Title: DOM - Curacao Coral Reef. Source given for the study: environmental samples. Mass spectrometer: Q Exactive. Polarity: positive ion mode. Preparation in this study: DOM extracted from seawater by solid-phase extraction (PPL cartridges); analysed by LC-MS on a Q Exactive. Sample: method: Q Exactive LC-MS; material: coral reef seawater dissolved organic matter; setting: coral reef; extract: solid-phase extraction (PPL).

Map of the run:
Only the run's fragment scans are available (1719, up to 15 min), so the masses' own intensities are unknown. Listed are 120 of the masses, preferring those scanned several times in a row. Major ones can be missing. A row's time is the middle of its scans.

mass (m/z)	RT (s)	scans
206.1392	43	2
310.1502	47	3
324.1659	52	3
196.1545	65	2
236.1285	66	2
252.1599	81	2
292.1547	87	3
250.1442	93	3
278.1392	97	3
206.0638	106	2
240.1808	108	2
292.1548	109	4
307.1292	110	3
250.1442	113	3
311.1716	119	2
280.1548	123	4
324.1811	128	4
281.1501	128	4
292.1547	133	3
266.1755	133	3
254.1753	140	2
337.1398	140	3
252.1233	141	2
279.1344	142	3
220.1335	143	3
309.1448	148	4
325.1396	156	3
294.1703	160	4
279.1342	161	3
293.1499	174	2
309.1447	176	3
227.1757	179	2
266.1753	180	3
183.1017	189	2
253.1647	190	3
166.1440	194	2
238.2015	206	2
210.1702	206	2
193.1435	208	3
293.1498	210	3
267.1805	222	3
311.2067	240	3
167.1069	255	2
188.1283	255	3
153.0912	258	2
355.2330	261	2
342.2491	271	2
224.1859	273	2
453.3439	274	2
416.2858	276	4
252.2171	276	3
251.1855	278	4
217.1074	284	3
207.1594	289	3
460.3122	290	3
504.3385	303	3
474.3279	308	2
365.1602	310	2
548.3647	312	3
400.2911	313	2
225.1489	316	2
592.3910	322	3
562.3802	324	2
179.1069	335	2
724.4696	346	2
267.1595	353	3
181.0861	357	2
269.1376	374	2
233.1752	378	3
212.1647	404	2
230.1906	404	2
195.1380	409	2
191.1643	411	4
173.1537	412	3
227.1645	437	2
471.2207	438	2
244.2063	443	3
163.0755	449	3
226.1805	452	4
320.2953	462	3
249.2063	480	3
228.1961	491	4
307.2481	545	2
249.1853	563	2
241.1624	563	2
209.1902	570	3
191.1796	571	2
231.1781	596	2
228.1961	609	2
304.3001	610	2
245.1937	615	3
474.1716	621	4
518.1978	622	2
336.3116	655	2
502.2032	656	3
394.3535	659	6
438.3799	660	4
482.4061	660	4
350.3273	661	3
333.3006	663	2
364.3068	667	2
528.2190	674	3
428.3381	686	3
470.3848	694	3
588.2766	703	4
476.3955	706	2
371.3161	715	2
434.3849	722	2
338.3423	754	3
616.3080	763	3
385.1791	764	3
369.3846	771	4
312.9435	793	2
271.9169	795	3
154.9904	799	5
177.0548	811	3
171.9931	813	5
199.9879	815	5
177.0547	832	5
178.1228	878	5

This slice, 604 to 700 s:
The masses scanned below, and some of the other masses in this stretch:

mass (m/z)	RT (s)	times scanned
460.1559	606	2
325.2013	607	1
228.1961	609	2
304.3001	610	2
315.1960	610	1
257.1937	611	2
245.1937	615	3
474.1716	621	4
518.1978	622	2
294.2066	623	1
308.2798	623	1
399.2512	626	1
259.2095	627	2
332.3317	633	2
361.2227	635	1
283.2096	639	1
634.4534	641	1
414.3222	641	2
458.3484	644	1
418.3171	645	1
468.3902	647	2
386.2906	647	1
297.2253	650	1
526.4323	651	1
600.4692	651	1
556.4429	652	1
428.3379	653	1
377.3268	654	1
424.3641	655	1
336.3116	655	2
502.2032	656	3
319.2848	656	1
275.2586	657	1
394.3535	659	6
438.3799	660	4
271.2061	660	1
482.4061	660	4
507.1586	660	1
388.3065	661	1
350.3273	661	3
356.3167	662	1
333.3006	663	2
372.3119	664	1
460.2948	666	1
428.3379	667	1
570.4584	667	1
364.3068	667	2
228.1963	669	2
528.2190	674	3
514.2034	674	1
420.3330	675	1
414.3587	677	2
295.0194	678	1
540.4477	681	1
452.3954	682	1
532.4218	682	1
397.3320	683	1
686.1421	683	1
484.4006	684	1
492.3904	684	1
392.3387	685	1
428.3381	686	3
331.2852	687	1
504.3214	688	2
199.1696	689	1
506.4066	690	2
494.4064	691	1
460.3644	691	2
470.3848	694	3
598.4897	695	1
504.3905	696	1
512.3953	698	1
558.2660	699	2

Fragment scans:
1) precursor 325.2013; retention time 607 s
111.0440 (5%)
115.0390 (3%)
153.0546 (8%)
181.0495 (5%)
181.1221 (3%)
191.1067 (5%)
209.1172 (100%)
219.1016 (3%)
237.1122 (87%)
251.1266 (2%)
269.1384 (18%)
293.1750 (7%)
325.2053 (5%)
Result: Best ion formula, uncertain: C18H29O5+.
Peak formulas, by exact mass:
111.0440 C6H7O2+
153.0546 C8H9O3+
181.0495 C9H9O4+
191.1067 C12H15O2+
209.1172 C12H17O3+
237.1122 C13H17O4+ (loss of C5H12O)
269.1384 C14H21O5+ (loss of C4H8)
293.1750 C17H25O4+ (loss of CH4O)

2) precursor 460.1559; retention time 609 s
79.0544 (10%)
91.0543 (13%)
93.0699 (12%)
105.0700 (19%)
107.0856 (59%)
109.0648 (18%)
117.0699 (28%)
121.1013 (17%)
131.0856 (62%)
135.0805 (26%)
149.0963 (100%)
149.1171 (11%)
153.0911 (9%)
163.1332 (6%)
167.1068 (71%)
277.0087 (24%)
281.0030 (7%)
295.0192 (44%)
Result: By mass alone: 167.1068 C10H15O2+, 163.1332 C8H19O3+, 153.0911 C9H13O2+, 149.1171 C7H17O3+, 149.0963 C10H13O+, 135.0805 C9H11O+, 131.0856 C10H11+, 121.1013 C9H13+, 117.0699 C9H9+, 109.0648 C7H9O+, 107.0856 C8H11+, 105.0700 C8H9+, 93.0699 C7H9+, 91.0543 C7H7+, 79.0544 C6H7+.

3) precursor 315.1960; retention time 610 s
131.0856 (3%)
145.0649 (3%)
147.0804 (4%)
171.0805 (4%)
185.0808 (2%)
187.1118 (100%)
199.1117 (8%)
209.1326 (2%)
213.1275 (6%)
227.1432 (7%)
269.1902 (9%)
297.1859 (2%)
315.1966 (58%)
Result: Neutral formula C20H26O3 ([M+H]+); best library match 1,4a-dimethyl-9-oxo-7-propan-2-yl-3,4,10,10a-tetrahydro-2H-phenanthrene-1-carboxylic acid, SMILES CC(C)c1ccc2c(c1)C(=O)CC1C(C)(C(=O)O)CCCC21C.
Peak formulas, by exact mass:
131.0856 C10H11+
145.0649 C10H9O+
147.0804 C10H11O+
171.0805 C12H11O+
187.1118 C13H15O+
199.1117 C14H15O+
209.1326 C16H17+
213.1275 C15H17O+
227.1432 C16H19O+ (loss of C4H8O2)
269.1902 C19H25O+ (loss of CH2O2)
315.1966 precursor

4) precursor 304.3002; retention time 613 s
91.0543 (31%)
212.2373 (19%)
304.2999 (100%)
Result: [M]+ of C21H38N: Benzododecinium, CCCCCCCCCCCC[N+](C)(C)Cc1ccccc1, or an isomer much like it. Class: Benzene and substituted derivatives.
Peak formulas, by exact mass:
91.0543 C7H7+
212.2373 C14H30N+ (loss of C7H8)
304.2999 precursor

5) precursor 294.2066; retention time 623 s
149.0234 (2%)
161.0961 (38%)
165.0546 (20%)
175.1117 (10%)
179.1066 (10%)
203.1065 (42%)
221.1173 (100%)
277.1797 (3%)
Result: Ion formula C17H28NO3+; adduct and structure open.
Peak formulas, by exact mass:
161.0961 C11H13O+
165.0546 C9H9O3+
175.1117 C12H15O+
179.1066 C11H15O2+
221.1173 C13H17O3+ (loss of C4H11N)

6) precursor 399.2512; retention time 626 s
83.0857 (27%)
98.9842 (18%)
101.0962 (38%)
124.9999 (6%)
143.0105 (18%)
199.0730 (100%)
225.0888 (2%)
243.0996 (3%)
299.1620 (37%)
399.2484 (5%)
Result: [M+H]+ of Tri(butoxyethyl)phosphate (C18H39O7P); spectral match. C(C)CCOCCOP(=O)(OCCOCCCC)OCCOCCCC.
Peak formulas, by exact mass:
83.0857 C6H11+
98.9842 H4O4P+
101.0962 C6H13O+
124.9999 C2H6O4P+
143.0105 C2H8O5P+
199.0730 C6H16O5P+
225.0888 C8H18O5P+
243.0996 C8H20O6P+
299.1620 C12H28O6P+
399.2484 precursor

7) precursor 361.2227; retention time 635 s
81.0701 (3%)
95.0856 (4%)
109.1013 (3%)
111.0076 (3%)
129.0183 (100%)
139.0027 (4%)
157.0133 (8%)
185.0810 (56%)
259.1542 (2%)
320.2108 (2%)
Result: [M+H]+ of C18H32O7, probably Tributyl citrate, CCCCOC(=O)CC(O)(CC(=O)OCCCC)C(=O)OCCCC. Class: Carboxylic acids and derivatives.
Possible structures for C18H32O7 [M+H]+ (probability):
Tributyl citrate, CCCCOC(=O)CC(O)(CC(=O)OCCCC)C(=O)OCCCC, p=80%
tris(2-methylpropyl) 2-hydroxypropane-1,2,3-tricarboxylate, CC(C)COC(=O)CC(O)(CC(=O)OCC(C)C)C(=O)OCC(C)C, p=5%
other, p=15%
Peak formulas, by exact mass:
129.0183 C5H5O4+
157.0133 C6H5O5+
185.0810 C9H13O4+

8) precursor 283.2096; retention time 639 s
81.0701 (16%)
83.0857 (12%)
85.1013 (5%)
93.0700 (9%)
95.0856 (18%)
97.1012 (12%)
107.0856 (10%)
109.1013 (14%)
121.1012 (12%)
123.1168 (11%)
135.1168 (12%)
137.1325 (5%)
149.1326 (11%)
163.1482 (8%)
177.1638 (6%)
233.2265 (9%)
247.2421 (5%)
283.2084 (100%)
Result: Best ion formula, uncertain: C17H31OS+.
Peak formulas, by exact mass:
81.0701 C6H9+
83.0857 C6H11+
85.1013 C6H13+
93.0700 C7H9+
95.0856 C7H11+
97.1012 C7H13+
107.0856 C8H11+
109.1013 C8H13+
121.1012 C9H13+
123.1168 C9H15+
135.1168 C10H15+
137.1325 C10H17+
149.1326 C11H17+
163.1482 C12H19+
177.1638 C13H21+
233.2265 C17H29+ (loss of H2OS)
283.2084 precursor

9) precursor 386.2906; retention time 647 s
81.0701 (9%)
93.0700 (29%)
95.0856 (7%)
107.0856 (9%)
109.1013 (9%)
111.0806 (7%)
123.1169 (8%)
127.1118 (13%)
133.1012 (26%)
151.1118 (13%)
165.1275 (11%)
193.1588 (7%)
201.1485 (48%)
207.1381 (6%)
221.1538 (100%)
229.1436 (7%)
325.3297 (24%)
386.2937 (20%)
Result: Best ion formula, uncertain: C21H40NO5+.
Peak formulas, by exact mass:
81.0701 C6H9+
93.0700 C7H9+
95.0856 C7H11+
107.0856 C8H11+
109.1013 C8H13+
111.0806 C7H11O+
123.1169 C9H15+
127.1118 C8H15O+
133.1012 C10H13+
151.1118 C10H15O+
165.1275 C11H17O+
193.1588 C13H21O+
201.1485 C11H21O3+
207.1381 C13H19O2+
229.1436 C12H21O4+
386.2937 precursor

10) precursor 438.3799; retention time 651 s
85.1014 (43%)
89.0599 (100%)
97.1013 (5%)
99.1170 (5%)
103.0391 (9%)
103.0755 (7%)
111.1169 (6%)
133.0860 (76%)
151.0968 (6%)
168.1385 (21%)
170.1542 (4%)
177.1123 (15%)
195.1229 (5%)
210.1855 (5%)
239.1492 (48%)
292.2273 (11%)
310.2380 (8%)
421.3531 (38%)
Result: Ion formula C23H52NO6+; adduct and structure open. Class: Organooxygen compounds.
Peak formulas, by exact mass:
85.1014 C6H13+
97.1013 C7H13+
99.1170 C7H15+
103.0391 C4H7O3+
103.0755 C5H11O2+
111.1169 C8H15+
151.0968 C6H15O4+
168.1385 C10H18NO+
195.1229 C8H19O5+
210.1855 C13H24NO+
239.1492 C10H23O6+
421.3531 C23H49O6+ (loss of NH3)

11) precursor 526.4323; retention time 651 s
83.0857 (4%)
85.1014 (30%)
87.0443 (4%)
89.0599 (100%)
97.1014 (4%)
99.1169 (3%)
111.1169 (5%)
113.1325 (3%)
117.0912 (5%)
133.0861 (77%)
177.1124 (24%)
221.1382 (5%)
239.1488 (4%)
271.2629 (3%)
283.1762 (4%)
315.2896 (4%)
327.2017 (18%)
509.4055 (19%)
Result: Likely formula C27H56O8 ([M+NH4]+, ion C27H60NO8+).
Possible structures for C27H56O8 [M+NH4]+ (probability):
CCCCCCCCCCCCCOCCOCCOCCOCCOCCOCCOCCO, p=19%
CCCCCCCCCCCC(C)OCCOCCOCCOCCOCCOCCOCCO (in silico), p=10%
other, p=71%
Peak formulas, by exact mass:
83.0857 C6H11+
85.1014 C6H13+
87.0443 C4H7O2+
111.1169 C8H15+
117.0912 C6H13O2+
327.2017 C14H31O8+
509.4055 C27H57O8+ (loss of NH3)

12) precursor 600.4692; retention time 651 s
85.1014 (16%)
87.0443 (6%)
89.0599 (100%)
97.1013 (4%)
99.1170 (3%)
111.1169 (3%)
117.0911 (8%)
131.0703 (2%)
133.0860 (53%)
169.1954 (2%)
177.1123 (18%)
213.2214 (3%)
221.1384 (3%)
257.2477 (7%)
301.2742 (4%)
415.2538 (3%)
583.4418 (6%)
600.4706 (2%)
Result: Tentatively CCCCCCCCCCOCC(C)OCC(C)OCCOCCOCCOCCOCCOCCOCCO or a related isomer (C30H62O10, [M+NH4]+).
Peak formulas, by exact mass:
85.1014 C6H13+
87.0443 C4H7O2+
89.0599 C4H9O2+
97.1013 C7H13+
117.0911 C6H13O2+
133.0860 C6H13O3+
177.1123 C8H17O4+
257.2477 C16H33O2+
301.2742 C18H37O3+
583.4418 C30H63O10+ (loss of NH3)
600.4706 precursor

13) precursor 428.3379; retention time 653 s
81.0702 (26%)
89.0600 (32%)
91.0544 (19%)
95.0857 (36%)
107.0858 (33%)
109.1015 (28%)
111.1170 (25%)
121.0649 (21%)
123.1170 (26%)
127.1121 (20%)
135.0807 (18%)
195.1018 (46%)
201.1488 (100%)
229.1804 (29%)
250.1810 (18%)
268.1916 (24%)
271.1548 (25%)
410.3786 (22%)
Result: Candidate ion formulas, none certain: C24H46NO5+ 0.83. If C24H46NO5+: fragment formulas: 271.1548 C14H23O5+, 268.1916 C15H26NO3+, 229.1804 C13H25O3+, 201.1488 C11H21O3+, 195.1018 C11H15O3+, 135.0807 C9H11O+, 127.1121 C8H15O+, 123.1170 C9H15+, 121.0649 C8H9O+, 111.1170 C8H15+, 109.1015 C8H13+, 107.0858 C8H11+, 95.0857 C7H11+, 91.0544 C7H7+, 81.0702 C6H9+.

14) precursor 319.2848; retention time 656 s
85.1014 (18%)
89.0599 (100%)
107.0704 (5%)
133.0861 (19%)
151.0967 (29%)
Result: C18H38O4, seen as [M+H]+. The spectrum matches Triethylene Glycol Monododecyl Ether, CCCCCCCCCCCCOCCOCCOCCO (MSI level 2). Chain, branch and double-bond positions are not determined.
Peak formulas, by exact mass:
85.1014 C6H13+
107.0704 C4H11O3+
151.0967 C6H15O4+

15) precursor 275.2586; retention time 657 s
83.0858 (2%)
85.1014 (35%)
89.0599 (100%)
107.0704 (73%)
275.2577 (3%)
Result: Likely 2-(2-dodecoxyethoxy)ethanol, CCCCCCCCCCCCOCCOCCO or a close isomer (C16H34O3, [M+H]+). Class: Organooxygen compounds.
Peak formulas, by exact mass:
85.1014 C6H13+
107.0704 C4H11O3+
275.2577 precursor

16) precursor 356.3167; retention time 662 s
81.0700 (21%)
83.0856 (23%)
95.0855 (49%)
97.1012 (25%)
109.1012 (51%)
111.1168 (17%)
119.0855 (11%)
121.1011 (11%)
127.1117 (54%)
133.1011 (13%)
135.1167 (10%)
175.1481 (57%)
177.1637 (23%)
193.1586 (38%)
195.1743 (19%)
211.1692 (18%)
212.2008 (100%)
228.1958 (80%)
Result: Ion formula C21H42NO3+; adduct and structure open.
Peak formulas, by exact mass:
81.0700 C6H9+
83.0856 C6H11+
95.0855 C7H11+
97.1012 C7H13+
109.1012 C8H13+
111.1168 C8H15+
119.0855 C9H11+
121.1011 C9H13+
127.1117 C8H15O+
133.1011 C10H13+
135.1167 C10H15+
175.1481 C13H19+
177.1637 C13H21+
193.1586 C13H21O+
195.1743 C13H23O+
211.1692 C13H23O2+
212.2008 C13H26NO+
228.1958 C13H26NO2+

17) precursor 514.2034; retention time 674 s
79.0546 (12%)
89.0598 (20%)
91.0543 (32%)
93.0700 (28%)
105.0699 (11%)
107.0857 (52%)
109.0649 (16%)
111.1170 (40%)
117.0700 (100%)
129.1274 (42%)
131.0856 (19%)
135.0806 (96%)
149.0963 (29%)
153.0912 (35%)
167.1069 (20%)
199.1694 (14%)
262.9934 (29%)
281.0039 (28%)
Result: Candidate ion formulas, none certain: C22H32N3O11+ 0.53. If right, neutral C22H31N3O11, [M+H]+. If C22H32N3O11+: assigned product ions: 199.1694 C12H23O2+, 167.1069 C10H15O2+, 153.0912 C9H13O2+, 149.0963 C10H13O+, 135.0806 C9H11O+, 131.0856 C10H11+, 129.1274 C8H17O+, 117.0700 C9H9+, 111.1170 C8H15+, 109.0649 C7H9O+, 107.0857 C8H11+, 105.0699 C8H9+, 93.0700 C7H9+, 91.0543 C7H7+, 89.0598 C4H9O2+, 79.0546 C6H7+.

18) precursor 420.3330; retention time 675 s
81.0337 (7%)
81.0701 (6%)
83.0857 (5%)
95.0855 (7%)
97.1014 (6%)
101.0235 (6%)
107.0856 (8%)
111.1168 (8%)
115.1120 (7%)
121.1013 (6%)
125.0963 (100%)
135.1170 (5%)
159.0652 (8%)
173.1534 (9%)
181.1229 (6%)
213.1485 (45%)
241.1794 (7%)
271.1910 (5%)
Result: Best ion formula, uncertain: C22H46NO6+.
Peak formulas, by exact mass:
81.0337 C5H5O+
81.0701 C6H9+
83.0857 C6H11+
95.0855 C7H11+
97.1014 C7H13+
101.0235 C4H5O3+
107.0856 C8H11+
111.1168 C8H15+
115.1120 C7H15O+
121.1013 C9H13+
125.0963 C8H13O+
135.1170 C10H15+
159.0652 C7H11O4+
173.1534 C10H21O2+
181.1229 C11H17O2+
213.1485 C12H21O3+

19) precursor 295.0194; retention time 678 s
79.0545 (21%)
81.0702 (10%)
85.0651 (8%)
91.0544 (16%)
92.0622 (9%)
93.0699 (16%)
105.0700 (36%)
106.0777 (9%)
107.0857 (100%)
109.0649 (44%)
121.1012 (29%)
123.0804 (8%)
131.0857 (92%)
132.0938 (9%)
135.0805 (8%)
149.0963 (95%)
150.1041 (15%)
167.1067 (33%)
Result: By mass alone: 93.0699 C7H9+, 91.0544 C7H7+, 85.0651 C5H9O+, 81.0702 C6H9+, 79.0545 C6H7+. Commonly read as 91.0544 (benzyl or tropylium), though other structures fit.

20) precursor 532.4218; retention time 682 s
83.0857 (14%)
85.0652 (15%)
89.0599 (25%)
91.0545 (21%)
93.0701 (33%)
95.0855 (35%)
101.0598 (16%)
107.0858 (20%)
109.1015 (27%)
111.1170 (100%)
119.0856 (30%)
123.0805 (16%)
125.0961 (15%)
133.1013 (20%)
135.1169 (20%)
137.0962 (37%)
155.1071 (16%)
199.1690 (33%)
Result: Best ion formula, uncertain: C29H58NO7+.
Peak formulas, by exact mass:
83.0857 C6H11+
85.0652 C5H9O+
91.0545 C7H7+
93.0701 C7H9+
95.0855 C7H11+
101.0598 C5H9O2+
107.0858 C8H11+
109.1015 C8H13+
111.1170 C8H15+
119.0856 C9H11+
123.0805 C8H11O+
125.0961 C8H13O+
133.1013 C10H13+
135.1169 C10H15+
137.0962 C9H13O+
155.1071 C9H15O2+
199.1690 C12H23O2+

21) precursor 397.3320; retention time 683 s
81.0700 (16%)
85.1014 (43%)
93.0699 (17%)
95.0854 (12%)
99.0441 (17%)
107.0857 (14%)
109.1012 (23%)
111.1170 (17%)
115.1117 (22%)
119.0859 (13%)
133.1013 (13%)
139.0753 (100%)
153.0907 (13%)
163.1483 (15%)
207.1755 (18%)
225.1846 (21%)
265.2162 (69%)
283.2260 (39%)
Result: Best ion formula, uncertain: C24H45O4+.
Peak formulas, by exact mass:
81.0700 C6H9+
85.1014 C6H13+
93.0699 C7H9+
95.0854 C7H11+
99.0441 C5H7O2+
107.0857 C8H11+
109.1012 C8H13+
111.1170 C8H15+
115.1117 C7H15O+
119.0859 C9H11+
133.1013 C10H13+
139.0753 C8H11O2+
153.0907 C9H13O2+
163.1483 C12H19+
207.1755 C14H23O+
225.1846 C14H25O2+
265.2162 C17H29O2+
283.2260 C17H31O3+

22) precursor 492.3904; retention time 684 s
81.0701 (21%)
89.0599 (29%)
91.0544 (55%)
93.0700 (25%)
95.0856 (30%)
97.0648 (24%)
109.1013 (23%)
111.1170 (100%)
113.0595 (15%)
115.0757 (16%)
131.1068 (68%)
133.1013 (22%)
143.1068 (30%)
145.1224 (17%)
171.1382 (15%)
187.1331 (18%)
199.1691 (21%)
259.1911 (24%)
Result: Best ion formula, uncertain: C26H54NO7+. This ion alone may not settle the call.
Peak formulas, by exact mass:
81.0701 C6H9+
91.0544 C7H7+
93.0700 C7H9+
95.0856 C7H11+
97.0648 C6H9O+
109.1013 C8H13+
111.1170 C8H15+
113.0595 C6H9O2+
115.0757 C6H11O2+
131.1068 C7H15O2+
133.1013 C10H13+
143.1068 C8H15O2+
145.1224 C8H17O2+
171.1382 C10H19O2+
187.1331 C10H19O3+
199.1691 C12H23O2+
259.1911 C14H27O4+

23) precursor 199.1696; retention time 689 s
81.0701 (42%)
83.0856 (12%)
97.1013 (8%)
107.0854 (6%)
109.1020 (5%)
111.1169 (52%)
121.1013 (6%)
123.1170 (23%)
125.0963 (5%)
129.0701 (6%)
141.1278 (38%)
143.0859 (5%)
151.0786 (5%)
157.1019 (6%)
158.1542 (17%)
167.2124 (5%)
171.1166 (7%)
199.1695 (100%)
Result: Likely formula C12H22O2 ([M+H]+, ion C12H23O2+).
Possible structures for C12H22O2 [M+H]+ (probability):
2,6-Dimethyl-5-heptenal propyleneglycol acetal, CC(C)=CCCC(C)C1OCC(C)O1, p=14%
Allyl nonanoate, C=CCOC(=O)CCCCCCCC, p=6%
other, p=80%
Peak formulas, by exact mass:
81.0701 C6H9+
83.0856 C6H11+
97.1013 C7H13+
107.0854 C8H11+
109.1020 C8H13+ (loss of C4H10O2)
111.1169 C8H15+ (loss of C4H8O2)
121.1013 C9H13+
123.1170 C9H15+ (loss of C3H8O2)
125.0963 C8H13O+ (loss of C4H10O)
141.1278 C9H17O+ (loss of C3H6O)
199.1695 precursor

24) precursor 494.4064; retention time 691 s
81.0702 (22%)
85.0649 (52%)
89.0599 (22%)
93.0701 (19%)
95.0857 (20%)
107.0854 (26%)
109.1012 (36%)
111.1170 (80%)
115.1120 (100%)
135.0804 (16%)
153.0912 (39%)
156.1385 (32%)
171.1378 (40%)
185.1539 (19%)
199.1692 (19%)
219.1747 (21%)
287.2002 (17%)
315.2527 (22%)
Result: Candidate ion formulas, none certain: C26H56NO7+ 0.56. If C26H56NO7+: assigned ions: 219.1747 C15H23O+, 199.1692 C12H23O2+, 185.1539 C11H21O2+, 171.1378 C10H19O2+, 156.1385 C9H18NO+, 153.0912 C9H13O2+, 135.0804 C9H11O+, 115.1120 C7H15O+, 111.1170 C8H15+, 109.1012 C8H13+, 107.0854 C8H11+, 95.0857 C7H11+, 93.0701 C7H9+, 85.0649 C5H9O+, 81.0702 C6H9+.

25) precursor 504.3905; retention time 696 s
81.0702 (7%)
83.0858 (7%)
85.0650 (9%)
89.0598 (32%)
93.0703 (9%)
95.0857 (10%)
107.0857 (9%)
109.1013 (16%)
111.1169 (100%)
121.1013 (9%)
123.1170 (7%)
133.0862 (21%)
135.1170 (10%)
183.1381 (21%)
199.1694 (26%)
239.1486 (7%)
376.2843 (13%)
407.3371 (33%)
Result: Best ion formula, uncertain: C27H54NO7+.
Peak formulas, by exact mass:
81.0702 C6H9+
83.0858 C6H11+
85.0650 C5H9O+
93.0703 C7H9+
95.0857 C7H11+
107.0857 C8H11+
109.1013 C8H13+
111.1169 C8H15+
121.1013 C9H13+
123.1170 C9H15+
135.1170 C10H15+
183.1381 C11H19O2+
199.1694 C12H23O2+
239.1486 C10H23O6+
407.3371 C22H47O6+ (loss of C5H7NO)

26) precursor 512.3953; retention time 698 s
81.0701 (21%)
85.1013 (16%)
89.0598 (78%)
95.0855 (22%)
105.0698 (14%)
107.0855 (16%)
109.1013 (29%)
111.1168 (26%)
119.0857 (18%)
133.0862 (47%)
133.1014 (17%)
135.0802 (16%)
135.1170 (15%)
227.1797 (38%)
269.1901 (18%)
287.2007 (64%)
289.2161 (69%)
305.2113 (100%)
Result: Likely formula C29H50O6 ([M+NH4]+, ion C29H54NO6+). A better scan would help confirm this.
Peak formulas, by exact mass:
81.0701 C6H9+
85.1013 C6H13+
95.0855 C7H11+
105.0698 C8H9+
107.0855 C8H11+
109.1013 C8H13+
111.1168 C8H15+
119.0857 C9H11+
133.1014 C10H13+
135.0802 C9H11O+
135.1170 C10H15+
227.1797 C17H23+
269.1901 C19H25O+

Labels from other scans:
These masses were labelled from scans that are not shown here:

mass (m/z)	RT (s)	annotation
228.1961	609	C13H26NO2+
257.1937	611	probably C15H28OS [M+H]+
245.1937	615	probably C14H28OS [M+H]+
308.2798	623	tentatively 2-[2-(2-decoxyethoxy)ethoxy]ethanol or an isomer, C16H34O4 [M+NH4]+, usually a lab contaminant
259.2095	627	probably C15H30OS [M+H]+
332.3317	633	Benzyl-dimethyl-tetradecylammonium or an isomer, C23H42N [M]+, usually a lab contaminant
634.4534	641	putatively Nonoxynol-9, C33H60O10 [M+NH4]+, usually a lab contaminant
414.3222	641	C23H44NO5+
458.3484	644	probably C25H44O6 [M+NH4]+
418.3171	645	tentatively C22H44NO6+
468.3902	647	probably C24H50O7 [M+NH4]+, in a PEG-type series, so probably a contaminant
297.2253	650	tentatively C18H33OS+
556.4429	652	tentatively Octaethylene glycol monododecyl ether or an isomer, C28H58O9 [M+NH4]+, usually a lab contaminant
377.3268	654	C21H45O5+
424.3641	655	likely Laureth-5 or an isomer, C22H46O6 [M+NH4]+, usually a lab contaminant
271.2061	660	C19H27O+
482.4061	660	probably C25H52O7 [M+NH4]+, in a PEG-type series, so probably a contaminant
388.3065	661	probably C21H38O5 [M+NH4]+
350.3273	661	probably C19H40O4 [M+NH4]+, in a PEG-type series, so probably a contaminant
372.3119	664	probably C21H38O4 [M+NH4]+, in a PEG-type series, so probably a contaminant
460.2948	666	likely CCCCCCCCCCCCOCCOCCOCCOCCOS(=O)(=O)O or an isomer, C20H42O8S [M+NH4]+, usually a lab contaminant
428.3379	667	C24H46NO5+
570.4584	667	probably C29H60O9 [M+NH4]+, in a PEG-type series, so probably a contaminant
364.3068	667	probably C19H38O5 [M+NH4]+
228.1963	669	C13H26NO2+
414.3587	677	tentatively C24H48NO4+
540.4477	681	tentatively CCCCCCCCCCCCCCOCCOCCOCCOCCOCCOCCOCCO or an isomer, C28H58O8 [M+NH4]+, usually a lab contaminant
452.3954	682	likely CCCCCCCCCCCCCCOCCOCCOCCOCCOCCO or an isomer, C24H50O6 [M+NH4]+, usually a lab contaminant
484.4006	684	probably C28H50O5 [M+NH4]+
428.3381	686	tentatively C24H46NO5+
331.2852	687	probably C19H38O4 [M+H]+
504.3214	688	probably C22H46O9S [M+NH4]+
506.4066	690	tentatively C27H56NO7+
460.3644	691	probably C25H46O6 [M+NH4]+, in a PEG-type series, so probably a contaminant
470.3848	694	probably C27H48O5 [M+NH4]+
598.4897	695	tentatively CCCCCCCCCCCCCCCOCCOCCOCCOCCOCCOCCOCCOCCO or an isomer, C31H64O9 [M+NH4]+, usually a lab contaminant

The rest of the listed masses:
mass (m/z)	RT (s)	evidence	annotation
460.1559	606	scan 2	no label
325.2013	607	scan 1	tentatively C18H29O5+
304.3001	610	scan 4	Benzododecinium or an isomer, C21H38N [M]+, usually a lab contaminant
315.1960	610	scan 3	putatively 1,4a-dimethyl-9-oxo-7-propan-2-yl-3,4,10,10a-tetrahydro-2H-phenanthrene-1-carboxylic acid, C20H26O3 [M+H]+
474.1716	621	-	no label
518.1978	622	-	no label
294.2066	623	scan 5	C17H28NO3+
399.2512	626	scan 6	putatively Tri(butoxyethyl)phosphate, C18H39O7P [M+H]+, usually a lab contaminant
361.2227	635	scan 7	likely Tributyl citrate, C18H32O7 [M+H]+, usually a lab contaminant
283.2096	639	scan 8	tentatively C17H31OS+
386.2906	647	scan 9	tentatively C21H40NO5+
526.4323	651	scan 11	probably C27H56O8 [M+NH4]+, in a PEG-type series, so probably a contaminant
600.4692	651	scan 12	tentatively CCCCCCCCCCOCC(C)OCC(C)OCCOCCOCCOCCOCCOCCOCCO or an isomer, C30H62O10 [M+NH4]+, usually a lab contaminant
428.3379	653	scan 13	no label
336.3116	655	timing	probably [M+NH4]+ of the molecule that gives 319.2848 (putatively Triethylene Glycol Monododecyl Ether or an isomer), usually a lab contaminant
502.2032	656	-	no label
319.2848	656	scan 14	putatively Triethylene Glycol Monododecyl Ether or an isomer, C18H38O4 [M+H]+, usually a lab contaminant
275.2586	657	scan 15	likely 2-(2-dodecoxyethoxy)ethanol or an isomer, C16H34O3 [M+H]+, usually a lab contaminant
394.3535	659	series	probably an ethoxylated polymer, in a series with steps of C2H4O
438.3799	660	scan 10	C23H52NO6+, in a PEG-type series, so probably a contaminant
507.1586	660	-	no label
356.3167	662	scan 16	C21H42NO3+
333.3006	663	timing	probably [M+H]+ of the molecule that gives 350.3273 (C19H40O4), in a PEG-type series, so probably a contaminant
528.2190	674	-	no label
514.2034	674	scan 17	no label
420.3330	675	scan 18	tentatively C22H46NO6+
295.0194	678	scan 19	no label
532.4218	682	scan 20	tentatively C29H58NO7+
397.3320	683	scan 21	tentatively C24H45O4+
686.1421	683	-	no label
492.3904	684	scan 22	tentatively C26H54NO7+
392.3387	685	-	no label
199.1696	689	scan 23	probably C12H22O2 [M+H]+
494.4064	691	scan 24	no label
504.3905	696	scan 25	tentatively C27H54NO7+, in a PEG-type series, so probably a contaminant
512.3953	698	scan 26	probably C29H50O6 [M+NH4]+
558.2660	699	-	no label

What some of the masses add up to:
- At 656 s, 2 masses probably come from one molecule, putatively Triethylene Glycol Monododecyl Ether or an isomer (C18H38O4), usually a lab contaminant: 319.2848 [M+H]+ and 336.3116 [M+NH4]+.
- At 661 s, 2 masses probably come from one molecule, C19H40O4, in a PEG-type series, so probably a contaminant: 350.3273 [M+NH4]+ and 333.3006 [M+H]+.